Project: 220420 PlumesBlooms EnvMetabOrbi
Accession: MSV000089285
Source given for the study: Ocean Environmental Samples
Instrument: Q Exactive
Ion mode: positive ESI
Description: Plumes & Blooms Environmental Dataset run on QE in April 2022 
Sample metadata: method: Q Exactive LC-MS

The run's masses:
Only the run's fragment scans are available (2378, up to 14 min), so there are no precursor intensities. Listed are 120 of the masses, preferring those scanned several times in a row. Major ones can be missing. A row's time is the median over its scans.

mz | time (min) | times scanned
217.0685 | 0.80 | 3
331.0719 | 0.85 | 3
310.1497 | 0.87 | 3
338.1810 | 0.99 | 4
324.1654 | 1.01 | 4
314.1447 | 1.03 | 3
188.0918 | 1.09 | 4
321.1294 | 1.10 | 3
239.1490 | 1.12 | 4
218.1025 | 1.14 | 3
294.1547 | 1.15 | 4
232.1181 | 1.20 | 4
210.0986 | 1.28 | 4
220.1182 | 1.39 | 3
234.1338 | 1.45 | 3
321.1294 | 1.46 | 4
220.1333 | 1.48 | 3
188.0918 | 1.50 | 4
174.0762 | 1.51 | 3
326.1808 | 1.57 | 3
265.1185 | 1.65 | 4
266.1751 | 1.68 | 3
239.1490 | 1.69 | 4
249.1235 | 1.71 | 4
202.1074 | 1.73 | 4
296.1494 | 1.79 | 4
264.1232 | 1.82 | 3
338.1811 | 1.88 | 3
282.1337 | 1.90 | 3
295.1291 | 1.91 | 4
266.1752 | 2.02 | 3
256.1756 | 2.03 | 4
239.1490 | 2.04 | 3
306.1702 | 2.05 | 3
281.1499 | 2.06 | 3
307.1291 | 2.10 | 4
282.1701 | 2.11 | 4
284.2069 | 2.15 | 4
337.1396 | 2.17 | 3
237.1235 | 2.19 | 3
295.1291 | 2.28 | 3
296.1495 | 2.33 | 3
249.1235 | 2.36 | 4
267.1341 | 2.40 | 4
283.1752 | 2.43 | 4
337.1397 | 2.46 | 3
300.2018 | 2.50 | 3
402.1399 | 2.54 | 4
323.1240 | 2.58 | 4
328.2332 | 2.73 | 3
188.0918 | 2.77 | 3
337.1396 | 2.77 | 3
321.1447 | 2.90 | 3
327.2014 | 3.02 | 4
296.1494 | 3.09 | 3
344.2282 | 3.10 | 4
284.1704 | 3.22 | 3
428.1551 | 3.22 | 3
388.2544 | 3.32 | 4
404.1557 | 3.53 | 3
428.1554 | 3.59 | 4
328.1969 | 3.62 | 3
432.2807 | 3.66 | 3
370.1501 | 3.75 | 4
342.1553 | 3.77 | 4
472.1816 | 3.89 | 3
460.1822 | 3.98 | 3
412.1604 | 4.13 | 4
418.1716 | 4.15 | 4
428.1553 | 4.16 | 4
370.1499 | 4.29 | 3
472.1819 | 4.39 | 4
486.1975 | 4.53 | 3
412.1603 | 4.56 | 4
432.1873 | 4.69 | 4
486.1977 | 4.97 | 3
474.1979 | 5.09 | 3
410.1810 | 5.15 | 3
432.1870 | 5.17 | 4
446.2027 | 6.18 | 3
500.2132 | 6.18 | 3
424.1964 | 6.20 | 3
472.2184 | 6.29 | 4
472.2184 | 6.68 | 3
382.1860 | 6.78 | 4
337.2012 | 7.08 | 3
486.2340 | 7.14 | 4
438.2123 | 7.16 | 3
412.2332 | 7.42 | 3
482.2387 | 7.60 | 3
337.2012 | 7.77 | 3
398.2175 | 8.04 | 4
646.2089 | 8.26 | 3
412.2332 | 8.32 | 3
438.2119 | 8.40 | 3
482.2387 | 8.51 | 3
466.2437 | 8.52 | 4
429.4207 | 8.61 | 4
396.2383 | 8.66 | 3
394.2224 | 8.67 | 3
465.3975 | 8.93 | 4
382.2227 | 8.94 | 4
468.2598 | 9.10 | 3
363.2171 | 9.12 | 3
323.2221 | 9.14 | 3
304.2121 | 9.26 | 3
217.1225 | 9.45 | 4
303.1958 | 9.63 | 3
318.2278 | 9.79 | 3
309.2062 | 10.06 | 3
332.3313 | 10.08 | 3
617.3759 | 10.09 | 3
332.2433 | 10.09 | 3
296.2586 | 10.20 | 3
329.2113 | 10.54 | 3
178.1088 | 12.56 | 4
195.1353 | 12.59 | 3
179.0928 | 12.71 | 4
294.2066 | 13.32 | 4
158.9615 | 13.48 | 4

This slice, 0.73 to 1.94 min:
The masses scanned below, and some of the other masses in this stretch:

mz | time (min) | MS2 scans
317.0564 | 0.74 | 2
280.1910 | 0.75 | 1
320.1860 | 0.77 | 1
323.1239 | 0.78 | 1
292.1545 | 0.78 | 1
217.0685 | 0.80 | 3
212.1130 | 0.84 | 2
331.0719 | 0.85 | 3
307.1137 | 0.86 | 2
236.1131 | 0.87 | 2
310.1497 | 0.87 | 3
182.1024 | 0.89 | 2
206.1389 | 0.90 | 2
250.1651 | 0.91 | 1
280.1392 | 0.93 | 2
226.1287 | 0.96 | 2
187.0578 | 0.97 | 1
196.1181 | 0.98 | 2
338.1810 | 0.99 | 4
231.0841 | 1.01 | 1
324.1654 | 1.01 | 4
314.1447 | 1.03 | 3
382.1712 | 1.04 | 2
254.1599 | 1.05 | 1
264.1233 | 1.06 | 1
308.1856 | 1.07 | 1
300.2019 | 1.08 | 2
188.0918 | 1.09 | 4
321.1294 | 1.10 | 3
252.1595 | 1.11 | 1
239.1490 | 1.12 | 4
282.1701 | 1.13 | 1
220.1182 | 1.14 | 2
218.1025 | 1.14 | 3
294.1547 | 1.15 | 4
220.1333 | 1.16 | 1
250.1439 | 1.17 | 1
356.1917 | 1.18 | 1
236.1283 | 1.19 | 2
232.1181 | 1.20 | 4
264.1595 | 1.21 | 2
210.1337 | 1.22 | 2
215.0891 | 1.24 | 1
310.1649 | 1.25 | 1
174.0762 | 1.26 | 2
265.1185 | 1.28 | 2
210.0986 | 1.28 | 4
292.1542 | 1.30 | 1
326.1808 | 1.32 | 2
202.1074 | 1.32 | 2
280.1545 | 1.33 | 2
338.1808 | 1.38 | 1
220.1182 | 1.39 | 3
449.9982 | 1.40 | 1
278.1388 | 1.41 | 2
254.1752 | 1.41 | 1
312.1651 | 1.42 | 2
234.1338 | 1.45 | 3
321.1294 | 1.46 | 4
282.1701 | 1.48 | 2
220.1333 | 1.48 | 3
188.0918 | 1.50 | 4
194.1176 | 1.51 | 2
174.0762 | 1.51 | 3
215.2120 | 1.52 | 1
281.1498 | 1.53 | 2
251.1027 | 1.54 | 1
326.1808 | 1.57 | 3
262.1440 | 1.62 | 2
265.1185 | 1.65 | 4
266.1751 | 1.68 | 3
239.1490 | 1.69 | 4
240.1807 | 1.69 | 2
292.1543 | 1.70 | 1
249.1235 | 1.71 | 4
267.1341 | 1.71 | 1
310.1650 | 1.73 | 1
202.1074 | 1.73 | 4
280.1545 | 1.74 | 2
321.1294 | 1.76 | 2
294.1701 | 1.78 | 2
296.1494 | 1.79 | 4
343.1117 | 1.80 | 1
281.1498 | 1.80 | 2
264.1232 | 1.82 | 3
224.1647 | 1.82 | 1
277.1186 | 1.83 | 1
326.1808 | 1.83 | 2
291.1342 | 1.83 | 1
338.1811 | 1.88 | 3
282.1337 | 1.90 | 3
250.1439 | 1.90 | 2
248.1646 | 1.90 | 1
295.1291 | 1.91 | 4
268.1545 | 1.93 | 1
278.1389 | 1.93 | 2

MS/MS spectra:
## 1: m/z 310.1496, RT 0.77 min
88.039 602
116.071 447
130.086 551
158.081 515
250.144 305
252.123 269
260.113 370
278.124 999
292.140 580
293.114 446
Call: Ion formula C12H24NO8+; adduct and structure open. This scan alone may not settle the call.
Fragment ions:
292.140 C12H22NO7+ loss of H2O
278.124 C11H20NO7+ loss of CH4O
260.113 C11H18NO6+
158.081 C7H12NO3+
130.086 C6H12NO2+
116.071 C5H10NO2+
88.039 C3H6NO2+

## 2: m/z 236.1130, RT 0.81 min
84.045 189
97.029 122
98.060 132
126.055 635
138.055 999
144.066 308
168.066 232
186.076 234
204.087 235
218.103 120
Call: Likely Methyl 2-acetamido-2-deoxy-glucopyranoside, COC1OC(CO)C(O)C(O)C1NC(C)=O or a close isomer (C9H17NO6, [M+H]+). Likely class: Organooxygen compounds.
Fragment ions:
218.103 C9H16NO5+ loss of H2O
204.087 C8H14NO5+ loss of CH4O
186.076 C8H12NO4+
168.066 C8H10NO3+
144.066 C6H10NO3+ loss of C3H8O3
138.055 C7H8NO2+
126.055 C6H8NO2+
98.060 C5H8NO+
97.029 C5H5O2+
84.045 C4H6NO+

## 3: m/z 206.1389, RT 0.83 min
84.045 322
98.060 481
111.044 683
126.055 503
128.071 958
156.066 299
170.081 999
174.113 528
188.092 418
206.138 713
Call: Ion formula C9H20NO4+; adduct and structure open.
Fragment ions:
206.138 C9H20NO4+ precursor
174.113 C8H16NO3+ loss of CH4O
128.071 C6H10NO2+
126.055 C6H8NO2+
111.044 C6H7O2+
98.060 C5H8NO+
84.045 C4H6NO+

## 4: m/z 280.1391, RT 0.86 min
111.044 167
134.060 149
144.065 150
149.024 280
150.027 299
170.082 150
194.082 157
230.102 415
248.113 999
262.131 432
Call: Best ion formula, uncertain: C11H22NO7+. This scan alone may not settle the call.
Fragment ions:
248.113 C10H18NO6+ loss of CH4O
230.102 C10H16NO5+
194.082 C10H12NO3+
170.082 C8H12NO3+
149.024 C8H5O3+
144.065 C6H10NO3+
134.060 C8H8NO+
111.044 C6H7O2+
Chance of each structure for C11H21NO7 [M+H]+:
0.28 COC1OC(C)C(NC(=O)C(O)CCO)C(O)C1O
0.03 COC1C(O)OC(C)C(NC(=O)C(O)CCO)C1O
0.03 COC1OC(C)C(NC(=O)C(O)CO)C(O)C1OC
0.66 not listed

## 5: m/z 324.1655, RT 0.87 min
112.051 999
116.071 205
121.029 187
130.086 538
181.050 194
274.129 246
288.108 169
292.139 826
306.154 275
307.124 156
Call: Likely formula C13H25NO8 ([M+H]+, ion C13H26NO8+). This scan alone may not settle the call.
Fragment ions:
306.154 C13H24NO7+ loss of H2O
292.139 C12H22NO7+ loss of CH4O
274.129 C12H20NO6+
130.086 C6H12NO2+
121.029 C7H5O2+
116.071 C5H10NO2+

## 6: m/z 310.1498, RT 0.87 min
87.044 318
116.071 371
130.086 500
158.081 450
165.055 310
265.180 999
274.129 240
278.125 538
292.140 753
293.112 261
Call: Best ion formula, uncertain: C12H24NO8+.
Fragment ions:
292.140 C12H22NO7+ loss of H2O
278.125 C11H20NO7+ loss of CH4O
274.129 C12H20NO6+ loss of 2 H2O
165.055 C9H9O3+
158.081 C7H12NO3+
130.086 C6H12NO2+
116.071 C5H10NO2+
87.044 C4H7O2+

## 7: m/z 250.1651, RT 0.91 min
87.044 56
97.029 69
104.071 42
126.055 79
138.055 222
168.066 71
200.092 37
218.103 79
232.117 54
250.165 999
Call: Best ion formula, uncertain: C11H24NO5+. Another ion of the same compound would help confirm this.

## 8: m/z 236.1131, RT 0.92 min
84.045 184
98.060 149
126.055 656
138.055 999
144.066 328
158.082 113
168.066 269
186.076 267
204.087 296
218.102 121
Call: Likely Methyl 2-acetamido-2-deoxy-glucopyranoside, COC1OC(CO)C(O)C(O)C1NC(C)=O or a close isomer (C9H17NO6, [M+H]+).
Fragment ions:
218.102 C9H16NO5+ loss of H2O
204.087 C8H14NO5+ loss of CH4O
186.076 C8H12NO4+
168.066 C8H10NO3+
158.082 C7H12NO3+ loss of C2H6O3
144.066 C6H10NO3+ loss of C3H8O3
138.055 C7H8NO2+
126.055 C6H8NO2+
98.060 C5H8NO+
84.045 C4H6NO+

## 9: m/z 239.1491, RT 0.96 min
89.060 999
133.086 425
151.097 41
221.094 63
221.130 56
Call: Likely pentaethylene glycol, OCCOCCOCCOCCOCCO (C10H22O6, [M+H]+). Likely class: Organooxygen compounds.
Fragment ions:
151.097 C6H15O4+ (piece *OCCOCCOCCO)
133.086 C6H13O3+ (piece *CCOCCOCCO)
89.060 C4H9O2+ (piece *CCOCCO)
Chance of each structure for C10H22O6 [M+H]+:
0.82 pentaethylene glycol, OCCOCCOCCOCCOCCO
0.18 not listed

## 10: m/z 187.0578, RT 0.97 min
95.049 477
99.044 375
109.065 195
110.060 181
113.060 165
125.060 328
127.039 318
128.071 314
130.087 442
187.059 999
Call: Small ions: 110.060 C6H8NO+. Formula: undetermined. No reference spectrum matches.

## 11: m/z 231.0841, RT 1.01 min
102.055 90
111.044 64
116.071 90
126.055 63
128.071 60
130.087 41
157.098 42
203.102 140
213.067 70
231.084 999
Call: Small ions: 157.098 C7H13N2O2+, 128.071 C6H10NO2+, 126.055 C6H8NO2+, 102.055 C4H8NO2+. Formula: undetermined. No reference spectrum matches.

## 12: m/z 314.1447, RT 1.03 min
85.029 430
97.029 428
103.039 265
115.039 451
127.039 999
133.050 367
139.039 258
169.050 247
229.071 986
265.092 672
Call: Tentatively COC(=O)C1(OC)CC(O)C(O)C(C(O)C(O)CO)O1 or a related isomer (C11H20O9, [M+NH4]+). Likely class: Organooxygen compounds.
Fragment ions:
265.092 C10H17O8+
229.071 C10H13O6+
169.050 C8H9O4+
139.039 C7H7O3+
133.050 C5H9O4+
127.039 C6H7O3+
115.039 C5H7O3+
103.039 C4H7O3+
97.029 C5H5O2+
85.029 C4H5O2+
Chance of each structure for C11H20O9 [M+NH4]+:
0.20 COC(=O)C1(OC)CC(O)C(O)C(C(O)C(O)CO)O1
0.80 not listed

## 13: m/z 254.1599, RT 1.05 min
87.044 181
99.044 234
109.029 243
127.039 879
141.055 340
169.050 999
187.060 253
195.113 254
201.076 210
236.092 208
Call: Best ion formula, uncertain: C10H24NO6+. The call may need more than this one scan.

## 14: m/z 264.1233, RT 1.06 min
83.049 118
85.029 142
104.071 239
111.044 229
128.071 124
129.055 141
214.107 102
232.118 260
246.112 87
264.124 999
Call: Ion formula C14H18NO4+; adduct and structure open.
Fragment ions:
264.124 C14H18NO4+ precursor
246.112 C14H16NO3+ loss of H2O
214.107 C10H16NO4+ loss of C4H2
129.055 C6H9O3+
128.071 C6H10NO2+
111.044 C6H7O2+
104.071 C4H10NO2+
85.029 C4H5O2+
83.049 C5H7O+

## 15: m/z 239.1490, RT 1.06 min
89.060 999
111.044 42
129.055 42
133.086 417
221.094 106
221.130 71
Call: Formula candidates: C10H23O6+ 0.53. Top candidate: [M+H]+ of C10H22O6. If C10H23O6+: fragment formulas: 133.086 C6H13O3+, 129.055 C6H9O3+, 111.044 C6H7O2+, 89.060 C4H9O2+. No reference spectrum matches.

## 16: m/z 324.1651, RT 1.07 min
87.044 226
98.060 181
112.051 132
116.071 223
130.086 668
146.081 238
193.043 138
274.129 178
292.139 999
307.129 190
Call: Likely formula C13H25NO8 ([M+H]+, ion C13H26NO8+). This scan alone may not settle the call.
Fragment ions:
292.139 C12H22NO7+ loss of CH4O
274.129 C12H20NO6+
146.081 C6H12NO3+
130.086 C6H12NO2+
116.071 C5H10NO2+
98.060 C5H8NO+
87.044 C4H7O2+

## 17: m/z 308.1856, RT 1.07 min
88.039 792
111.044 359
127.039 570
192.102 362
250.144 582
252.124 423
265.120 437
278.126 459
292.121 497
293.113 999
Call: Ion formula C17H26NO4+; adduct and structure open. This scan alone may not settle the call.
Fragment ions:
252.124 C13H18NO4+ loss of C4H8
250.144 C14H20NO3+ loss of C3H6O
192.102 C11H14NO2+
127.039 C6H7O3+
111.044 C6H7O2+
88.039 C3H6NO2+

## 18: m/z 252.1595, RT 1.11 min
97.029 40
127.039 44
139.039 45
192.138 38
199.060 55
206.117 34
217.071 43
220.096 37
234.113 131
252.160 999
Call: Ion formula C14H22NO3+; adduct and structure open.

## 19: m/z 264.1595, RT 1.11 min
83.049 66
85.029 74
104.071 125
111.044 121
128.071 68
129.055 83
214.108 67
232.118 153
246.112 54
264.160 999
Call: Ion formula C15H22NO3+; adduct and structure open.
Fragment ions:
264.160 C15H22NO3+ precursor
129.055 C6H9O3+
128.071 C6H10NO2+
111.044 C6H7O2+
104.071 C4H10NO2+
85.029 C4H5O2+
83.049 C5H7O+

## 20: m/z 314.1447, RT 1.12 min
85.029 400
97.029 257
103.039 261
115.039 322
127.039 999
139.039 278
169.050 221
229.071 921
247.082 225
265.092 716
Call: Tentatively COC(=O)C1(OC)CC(O)C(O)C(C(O)C(O)CO)O1 or a related isomer (C11H20O9, [M+NH4]+).
Fragment ions:
265.092 C10H17O8+
247.082 C10H15O7+
229.071 C10H13O6+
169.050 C8H9O4+
139.039 C7H7O3+
127.039 C6H7O3+
115.039 C5H7O3+
103.039 C4H7O3+
97.029 C5H5O2+
85.029 C4H5O2+
Chance of each structure for C11H20O9 [M+NH4]+:
0.20 COC(=O)C1(OC)CC(O)C(O)C(C(O)C(O)CO)O1
0.80 not listed

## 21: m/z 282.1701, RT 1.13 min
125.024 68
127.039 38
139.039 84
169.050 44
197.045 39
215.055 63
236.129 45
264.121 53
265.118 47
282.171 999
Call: Best ion formula, uncertain: C15H24NO4+.
Fragment ions:
282.171 C15H24NO4+ precursor
236.129 C13H18NO3+ loss of C2H6O
169.050 C8H9O4+
139.039 C7H7O3+
127.039 C6H7O3+
125.024 C6H5O3+

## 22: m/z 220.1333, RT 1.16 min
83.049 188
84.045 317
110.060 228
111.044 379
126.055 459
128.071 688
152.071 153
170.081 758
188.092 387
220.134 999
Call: Likely formula C13H17NO2 ([M+H]+, ion C13H18NO2+).
Fragment ions:
220.134 C13H18NO2+ precursor
152.071 C8H10NO2+ loss of C5H8
128.071 C6H10NO2+ loss of C7H8
126.055 C6H8NO2+ loss of C7H10
111.044 C6H7O2+
110.060 C6H8NO+
84.045 C4H6NO+
83.049 C5H7O+

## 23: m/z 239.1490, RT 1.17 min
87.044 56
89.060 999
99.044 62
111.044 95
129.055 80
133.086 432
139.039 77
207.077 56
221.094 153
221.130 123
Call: Small ions: 133.086 C6H13O3+, 89.060 C4H9O2+. Possible markers: 133.086 (polyethylene glycol unit), 89.060 (polyethylene glycol unit). Formula candidates: C10H23O6+ 0.36. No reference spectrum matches.

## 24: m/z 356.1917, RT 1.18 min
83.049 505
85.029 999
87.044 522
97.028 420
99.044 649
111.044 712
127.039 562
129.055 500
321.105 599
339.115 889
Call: Likely formula C14H26O9 ([M+NH4]+, ion C14H30NO9+).
Fragment ions:
129.055 C6H9O3+
127.039 C6H7O3+
111.044 C6H7O2+
99.044 C5H7O2+
97.028 C5H5O2+
87.044 C4H7O2+
85.029 C4H5O2+
83.049 C5H7O+

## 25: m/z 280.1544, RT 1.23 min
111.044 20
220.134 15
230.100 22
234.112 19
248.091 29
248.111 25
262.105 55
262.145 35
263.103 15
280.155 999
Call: Best ion formula, uncertain: C15H22NO4+.
Fragment ions:
280.155 C15H22NO4+ precursor
262.145 C15H20NO3+ loss of H2O
234.112 C13H16NO3+ loss of C2H6O
220.134 C13H18NO2+ loss of C2H4O2
111.044 C6H7O2+

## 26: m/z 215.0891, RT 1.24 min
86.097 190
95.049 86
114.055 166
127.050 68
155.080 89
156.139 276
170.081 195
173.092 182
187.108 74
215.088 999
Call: Small ions: 173.092 C7H13N2O3+, 170.081 C8H12NO3+. Formula: undetermined. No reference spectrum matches.

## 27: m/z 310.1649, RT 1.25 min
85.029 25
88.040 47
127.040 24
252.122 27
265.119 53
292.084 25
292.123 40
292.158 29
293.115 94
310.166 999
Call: Best ion formula, uncertain: C16H24NO5+. This scan alone may not settle the call.

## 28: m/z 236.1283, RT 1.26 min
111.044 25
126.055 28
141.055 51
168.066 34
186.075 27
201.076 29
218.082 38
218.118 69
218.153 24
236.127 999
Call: Losses from the precursor: H2O to 218.118, C5H8 to 168.066. Small ions: 168.066 C8H10NO3+, 141.055 C7H9O3+, 126.055 C6H8NO2+, 111.044 C6H7O2+. Formula: undetermined. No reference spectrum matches.

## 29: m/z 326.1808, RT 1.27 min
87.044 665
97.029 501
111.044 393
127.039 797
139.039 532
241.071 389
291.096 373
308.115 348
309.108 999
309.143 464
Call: Small ions: 111.044 C6H7O2+, 97.029 C5H5O2+, 87.044 C4H7O2+. Formula: undetermined. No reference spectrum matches.

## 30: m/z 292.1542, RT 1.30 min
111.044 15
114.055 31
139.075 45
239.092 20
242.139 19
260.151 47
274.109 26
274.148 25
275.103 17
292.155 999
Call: Ion formula C16H22NO4+; adduct and structure open. This scan alone may not settle the call.
Fragment ions:
292.155 C16H22NO4+ precursor
242.139 C12H20NO4+ loss of C4H2
139.075 C8H11O2+
114.055 C5H8NO2+
111.044 C6H7O2+

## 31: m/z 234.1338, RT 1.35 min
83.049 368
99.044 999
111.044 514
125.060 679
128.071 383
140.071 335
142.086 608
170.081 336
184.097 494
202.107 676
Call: Tentatively N-(4-hydroxy-2,5-dimethoxy-6-methyloxan-3-yl)acetamide, COC1OC(C)C(OC)C(O)C1NC(C)=O or a related isomer (C10H19NO5, [M+H]+).
Fragment ions:
202.107 C9H16NO4+ loss of CH4O
184.097 C9H14NO3+
170.081 C8H12NO3+
142.086 C7H12NO2+ loss of C3H8O3
140.071 C7H10NO2+
128.071 C6H10NO2+
125.060 C7H9O2+
111.044 C6H7O2+
99.044 C5H7O2+
83.049 C5H7O+

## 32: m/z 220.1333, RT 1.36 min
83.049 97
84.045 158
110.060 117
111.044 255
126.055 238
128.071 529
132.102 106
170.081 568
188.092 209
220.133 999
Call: Likely formula C13H17NO2 ([M+H]+, ion C13H18NO2+).
Fragment ions:
220.133 C13H18NO2+ precursor
132.102 C6H14NO2+ loss of C7H4
128.071 C6H10NO2+ loss of C7H8
126.055 C6H8NO2+ loss of C7H10
111.044 C6H7O2+
110.060 C6H8NO+
84.045 C4H6NO+
83.049 C5H7O+

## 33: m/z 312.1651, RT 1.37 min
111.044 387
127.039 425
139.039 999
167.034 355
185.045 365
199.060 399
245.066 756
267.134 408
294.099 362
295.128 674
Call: Best ion formula, uncertain: C12H26NO8+. Another ion of the same compound would help confirm this.
Fragment ions:
199.060 C9H11O5+
167.034 C8H7O4+
139.039 C7H7O3+
127.039 C6H7O3+
111.044 C6H7O2+

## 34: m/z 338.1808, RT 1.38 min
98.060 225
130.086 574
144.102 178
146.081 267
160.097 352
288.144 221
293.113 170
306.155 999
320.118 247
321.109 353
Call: Likely formula C14H27NO8 ([M+H]+, ion C14H28NO8+).
Fragment ions:
306.155 C13H24NO7+ loss of CH4O
288.144 C13H22NO6+
160.097 C7H14NO3+
146.081 C6H12NO3+
144.102 C7H14NO2+
130.086 C6H12NO2+
98.060 C5H8NO+

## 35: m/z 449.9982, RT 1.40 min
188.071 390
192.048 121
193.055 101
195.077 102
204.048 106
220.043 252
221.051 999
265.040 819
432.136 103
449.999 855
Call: Formula candidates: C18H13ClN3O5S2+ 0.12. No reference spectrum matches.

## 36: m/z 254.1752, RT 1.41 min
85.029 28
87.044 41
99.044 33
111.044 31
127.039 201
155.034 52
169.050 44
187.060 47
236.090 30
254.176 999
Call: Best ion formula, uncertain: C14H24NO3+.
Fragment ions:
254.176 C14H24NO3+ precursor
127.039 C6H7O3+
111.044 C6H7O2+
99.044 C5H7O2+
87.044 C4H7O2+
85.029 C4H5O2+

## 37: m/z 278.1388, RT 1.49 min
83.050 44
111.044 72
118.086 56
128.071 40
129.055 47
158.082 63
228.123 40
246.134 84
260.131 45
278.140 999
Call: Ion formula C15H20NO4+; adduct and structure open.
Fragment ions:
278.140 C15H20NO4+ precursor
228.123 C11H18NO4+ loss of C4H2
158.082 C7H12NO3+
129.055 C6H9O3+
128.071 C6H10NO2+
118.086 C5H12NO2+
111.044 C6H7O2+
83.050 C5H7O+

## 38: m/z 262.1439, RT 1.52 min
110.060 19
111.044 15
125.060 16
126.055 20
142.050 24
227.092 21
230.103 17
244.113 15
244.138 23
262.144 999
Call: Best ion formula, uncertain: C15H20NO3+. This scan alone may not settle the call.
Fragment ions:
262.144 C15H20NO3+ precursor
142.050 C6H8NO3+
126.055 C6H8NO2+
125.060 C7H9O2+
111.044 C6H7O2+
110.060 C6H8NO+

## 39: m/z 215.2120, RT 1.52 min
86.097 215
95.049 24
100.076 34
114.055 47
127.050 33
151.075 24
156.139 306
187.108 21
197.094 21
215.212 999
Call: Likely formula C12H26N2O ([M+H]+, ion C12H27N2O+).
Fragment ions:
215.212 C12H27N2O+ precursor
156.139 C9H18NO+ loss of C3H9N
100.076 C5H10NO+
95.049 C6H7O+
86.097 C5H12N+

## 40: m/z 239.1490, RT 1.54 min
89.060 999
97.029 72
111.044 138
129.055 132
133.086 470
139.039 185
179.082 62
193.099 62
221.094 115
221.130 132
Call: Formula candidates: C10H23O6+ 0.56. Top candidate: [M+H]+ of C10H22O6. If C10H23O6+: peaks explained: 133.086 C6H13O3+, 129.055 C6H9O3+, 111.044 C6H7O2+, 97.029 C5H5O2+, 89.060 C4H9O2+. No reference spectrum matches.

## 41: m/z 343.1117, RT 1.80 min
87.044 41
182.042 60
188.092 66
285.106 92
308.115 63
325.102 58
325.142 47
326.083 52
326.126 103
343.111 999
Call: Likely formula C12H20N2O8 ([M+Na]+, ion C12H20N2NaO8+). Likely class: Carboxylic acids and derivatives. Another ion of the same compound would help confirm this.
Fragment ions:
343.111 C12H20N2NaO8+ precursor
325.102 C12H18N2NaO7+ loss of H2O
285.106 C10H18N2NaO6+ loss of C2H2O2
188.092 C8H14NO4+
182.042 C6H9NNaO4+
87.044 C4H7O2+

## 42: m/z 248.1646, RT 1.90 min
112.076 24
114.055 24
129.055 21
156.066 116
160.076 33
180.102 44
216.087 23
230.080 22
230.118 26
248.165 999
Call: Ion formula C15H22NO2+; adduct and structure open. This scan alone may not settle the call.

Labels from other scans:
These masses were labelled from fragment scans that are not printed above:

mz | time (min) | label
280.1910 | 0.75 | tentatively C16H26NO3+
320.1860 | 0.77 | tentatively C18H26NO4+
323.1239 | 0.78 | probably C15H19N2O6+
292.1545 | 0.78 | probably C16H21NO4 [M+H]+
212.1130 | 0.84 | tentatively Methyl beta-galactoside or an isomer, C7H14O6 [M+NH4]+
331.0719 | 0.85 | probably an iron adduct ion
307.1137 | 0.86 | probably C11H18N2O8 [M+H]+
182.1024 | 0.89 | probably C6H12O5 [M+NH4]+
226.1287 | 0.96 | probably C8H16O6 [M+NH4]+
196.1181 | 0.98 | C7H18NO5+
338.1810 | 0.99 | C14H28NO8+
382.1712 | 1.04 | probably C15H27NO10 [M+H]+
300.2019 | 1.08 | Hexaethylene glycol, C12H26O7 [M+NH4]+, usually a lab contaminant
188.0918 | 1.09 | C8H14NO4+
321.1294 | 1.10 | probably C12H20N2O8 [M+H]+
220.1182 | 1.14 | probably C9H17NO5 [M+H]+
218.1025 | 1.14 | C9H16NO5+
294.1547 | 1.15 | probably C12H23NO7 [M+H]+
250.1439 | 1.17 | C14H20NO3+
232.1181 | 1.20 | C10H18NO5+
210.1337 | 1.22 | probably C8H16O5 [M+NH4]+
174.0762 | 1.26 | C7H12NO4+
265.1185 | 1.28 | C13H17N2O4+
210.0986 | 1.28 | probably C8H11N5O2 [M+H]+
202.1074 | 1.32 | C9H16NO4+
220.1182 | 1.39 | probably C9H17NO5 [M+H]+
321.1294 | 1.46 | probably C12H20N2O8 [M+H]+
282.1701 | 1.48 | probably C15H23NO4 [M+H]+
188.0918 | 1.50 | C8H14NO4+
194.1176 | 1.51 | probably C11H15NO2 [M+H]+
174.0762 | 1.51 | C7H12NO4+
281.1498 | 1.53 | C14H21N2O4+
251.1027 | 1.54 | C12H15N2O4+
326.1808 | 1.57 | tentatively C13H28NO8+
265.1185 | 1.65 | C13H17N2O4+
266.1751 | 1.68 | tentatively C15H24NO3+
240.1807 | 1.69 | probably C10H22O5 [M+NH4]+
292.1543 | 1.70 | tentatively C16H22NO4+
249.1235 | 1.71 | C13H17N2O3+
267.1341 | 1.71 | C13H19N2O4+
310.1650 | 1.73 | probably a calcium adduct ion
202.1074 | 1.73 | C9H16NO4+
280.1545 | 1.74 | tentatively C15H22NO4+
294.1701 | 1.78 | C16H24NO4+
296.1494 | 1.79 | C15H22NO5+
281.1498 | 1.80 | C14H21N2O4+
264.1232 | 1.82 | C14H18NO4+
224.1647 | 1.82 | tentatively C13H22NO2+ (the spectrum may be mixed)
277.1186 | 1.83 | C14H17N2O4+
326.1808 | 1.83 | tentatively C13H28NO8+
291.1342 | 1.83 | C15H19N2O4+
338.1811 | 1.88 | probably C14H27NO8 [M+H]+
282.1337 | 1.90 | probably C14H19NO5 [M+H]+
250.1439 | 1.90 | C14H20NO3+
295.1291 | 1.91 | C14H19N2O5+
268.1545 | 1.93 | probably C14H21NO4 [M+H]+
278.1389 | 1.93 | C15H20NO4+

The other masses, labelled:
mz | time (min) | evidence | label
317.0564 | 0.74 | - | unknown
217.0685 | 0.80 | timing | probably [M+Na]+ of the molecule that gives 212.1130 (tentatively Methyl beta-galactoside or an isomer)
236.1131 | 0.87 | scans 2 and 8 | likely Methyl 2-acetamido-2-deoxy-glucopyranoside or an isomer, C9H17NO6 [M+H]+
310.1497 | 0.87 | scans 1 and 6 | probably C12H24NO8+
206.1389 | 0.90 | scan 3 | C9H20NO4+
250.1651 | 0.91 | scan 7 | tentatively C11H24NO5+
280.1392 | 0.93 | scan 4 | tentatively C11H22NO7+
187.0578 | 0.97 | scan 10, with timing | probably [M+Na]+ of the molecule that gives 182.1024 (C6H12O5)
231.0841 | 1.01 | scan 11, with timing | probably [M+Na]+ of the molecule that gives 226.1287 (C8H16O6)
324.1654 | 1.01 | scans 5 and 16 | probably C13H25NO8 [M+H]+
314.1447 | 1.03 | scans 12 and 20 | tentatively COC(=O)C1(OC)CC(O)C(O)C(C(O)C(O)CO)O1 or an isomer, C11H20O9 [M+NH4]+
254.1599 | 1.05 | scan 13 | tentatively C10H24NO6+
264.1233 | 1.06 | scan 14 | C14H18NO4+
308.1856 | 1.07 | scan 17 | probably C17H26NO4+
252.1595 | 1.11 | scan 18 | probably C14H22NO3+
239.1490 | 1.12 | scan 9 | likely pentaethylene glycol, C10H22O6 [M+H]+, usually a lab contaminant
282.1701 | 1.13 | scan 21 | tentatively C15H24NO4+
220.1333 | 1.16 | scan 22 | probably C13H17NO2 [M+H]+
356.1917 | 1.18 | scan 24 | probably C14H26O9 [M+NH4]+
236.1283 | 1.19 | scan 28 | unknown
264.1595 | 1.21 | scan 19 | C15H22NO3+
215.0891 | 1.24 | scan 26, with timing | probably [M+Na]+ of the molecule that gives 210.1337 (C8H16O5)
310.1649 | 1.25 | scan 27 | tentatively C16H24NO5+
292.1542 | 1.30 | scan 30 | probably C16H22NO4+
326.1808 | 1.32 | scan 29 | unknown
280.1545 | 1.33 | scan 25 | tentatively C15H22NO4+
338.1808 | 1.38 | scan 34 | probably C14H27NO8 [M+H]+
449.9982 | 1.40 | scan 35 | unknown
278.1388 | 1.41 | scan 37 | C15H20NO4+
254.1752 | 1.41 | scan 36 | tentatively C14H24NO3+
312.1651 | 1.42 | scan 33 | tentatively C12H26NO8+
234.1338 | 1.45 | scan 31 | tentatively N-(4-hydroxy-2,5-dimethoxy-6-methyloxan-3-yl)acetamide or an isomer, C10H19NO5 [M+H]+
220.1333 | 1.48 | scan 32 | probably C13H17NO2 [M+H]+
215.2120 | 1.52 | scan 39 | probably C12H26N2O [M+H]+
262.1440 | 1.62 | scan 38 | tentatively C15H20NO3+
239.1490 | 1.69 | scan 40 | unknown
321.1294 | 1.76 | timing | probably [M+H]+ of the molecule that gives 343.1117 (C12H20N2O8)
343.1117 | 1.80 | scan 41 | probably C12H20N2O8 [M+Na]+
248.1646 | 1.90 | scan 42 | probably C15H22NO2+

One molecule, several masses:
- At 0.84 min, 2 masses probably come from one molecule, tentatively Methyl beta-galactoside or an isomer (C7H14O6): 212.1130 [M+NH4]+ and 217.0685 [M+Na]+.
- At 0.89 min, 2 masses probably come from one molecule, C6H12O5: 182.1024 [M+NH4]+ and 187.0578 [M+Na]+.
- At 0.96 min, 2 masses probably come from one molecule, C8H16O6: 226.1287 [M+NH4]+ and 231.0841 [M+Na]+.
- At 1.22 min, 2 masses probably come from one molecule, C8H16O5: 210.1337 [M+NH4]+ and 215.0891 [M+Na]+.
- At 1.80 min, 2 masses probably come from one molecule, C12H20N2O8: 343.1117 [M+Na]+ and 321.1294 [M+H]+.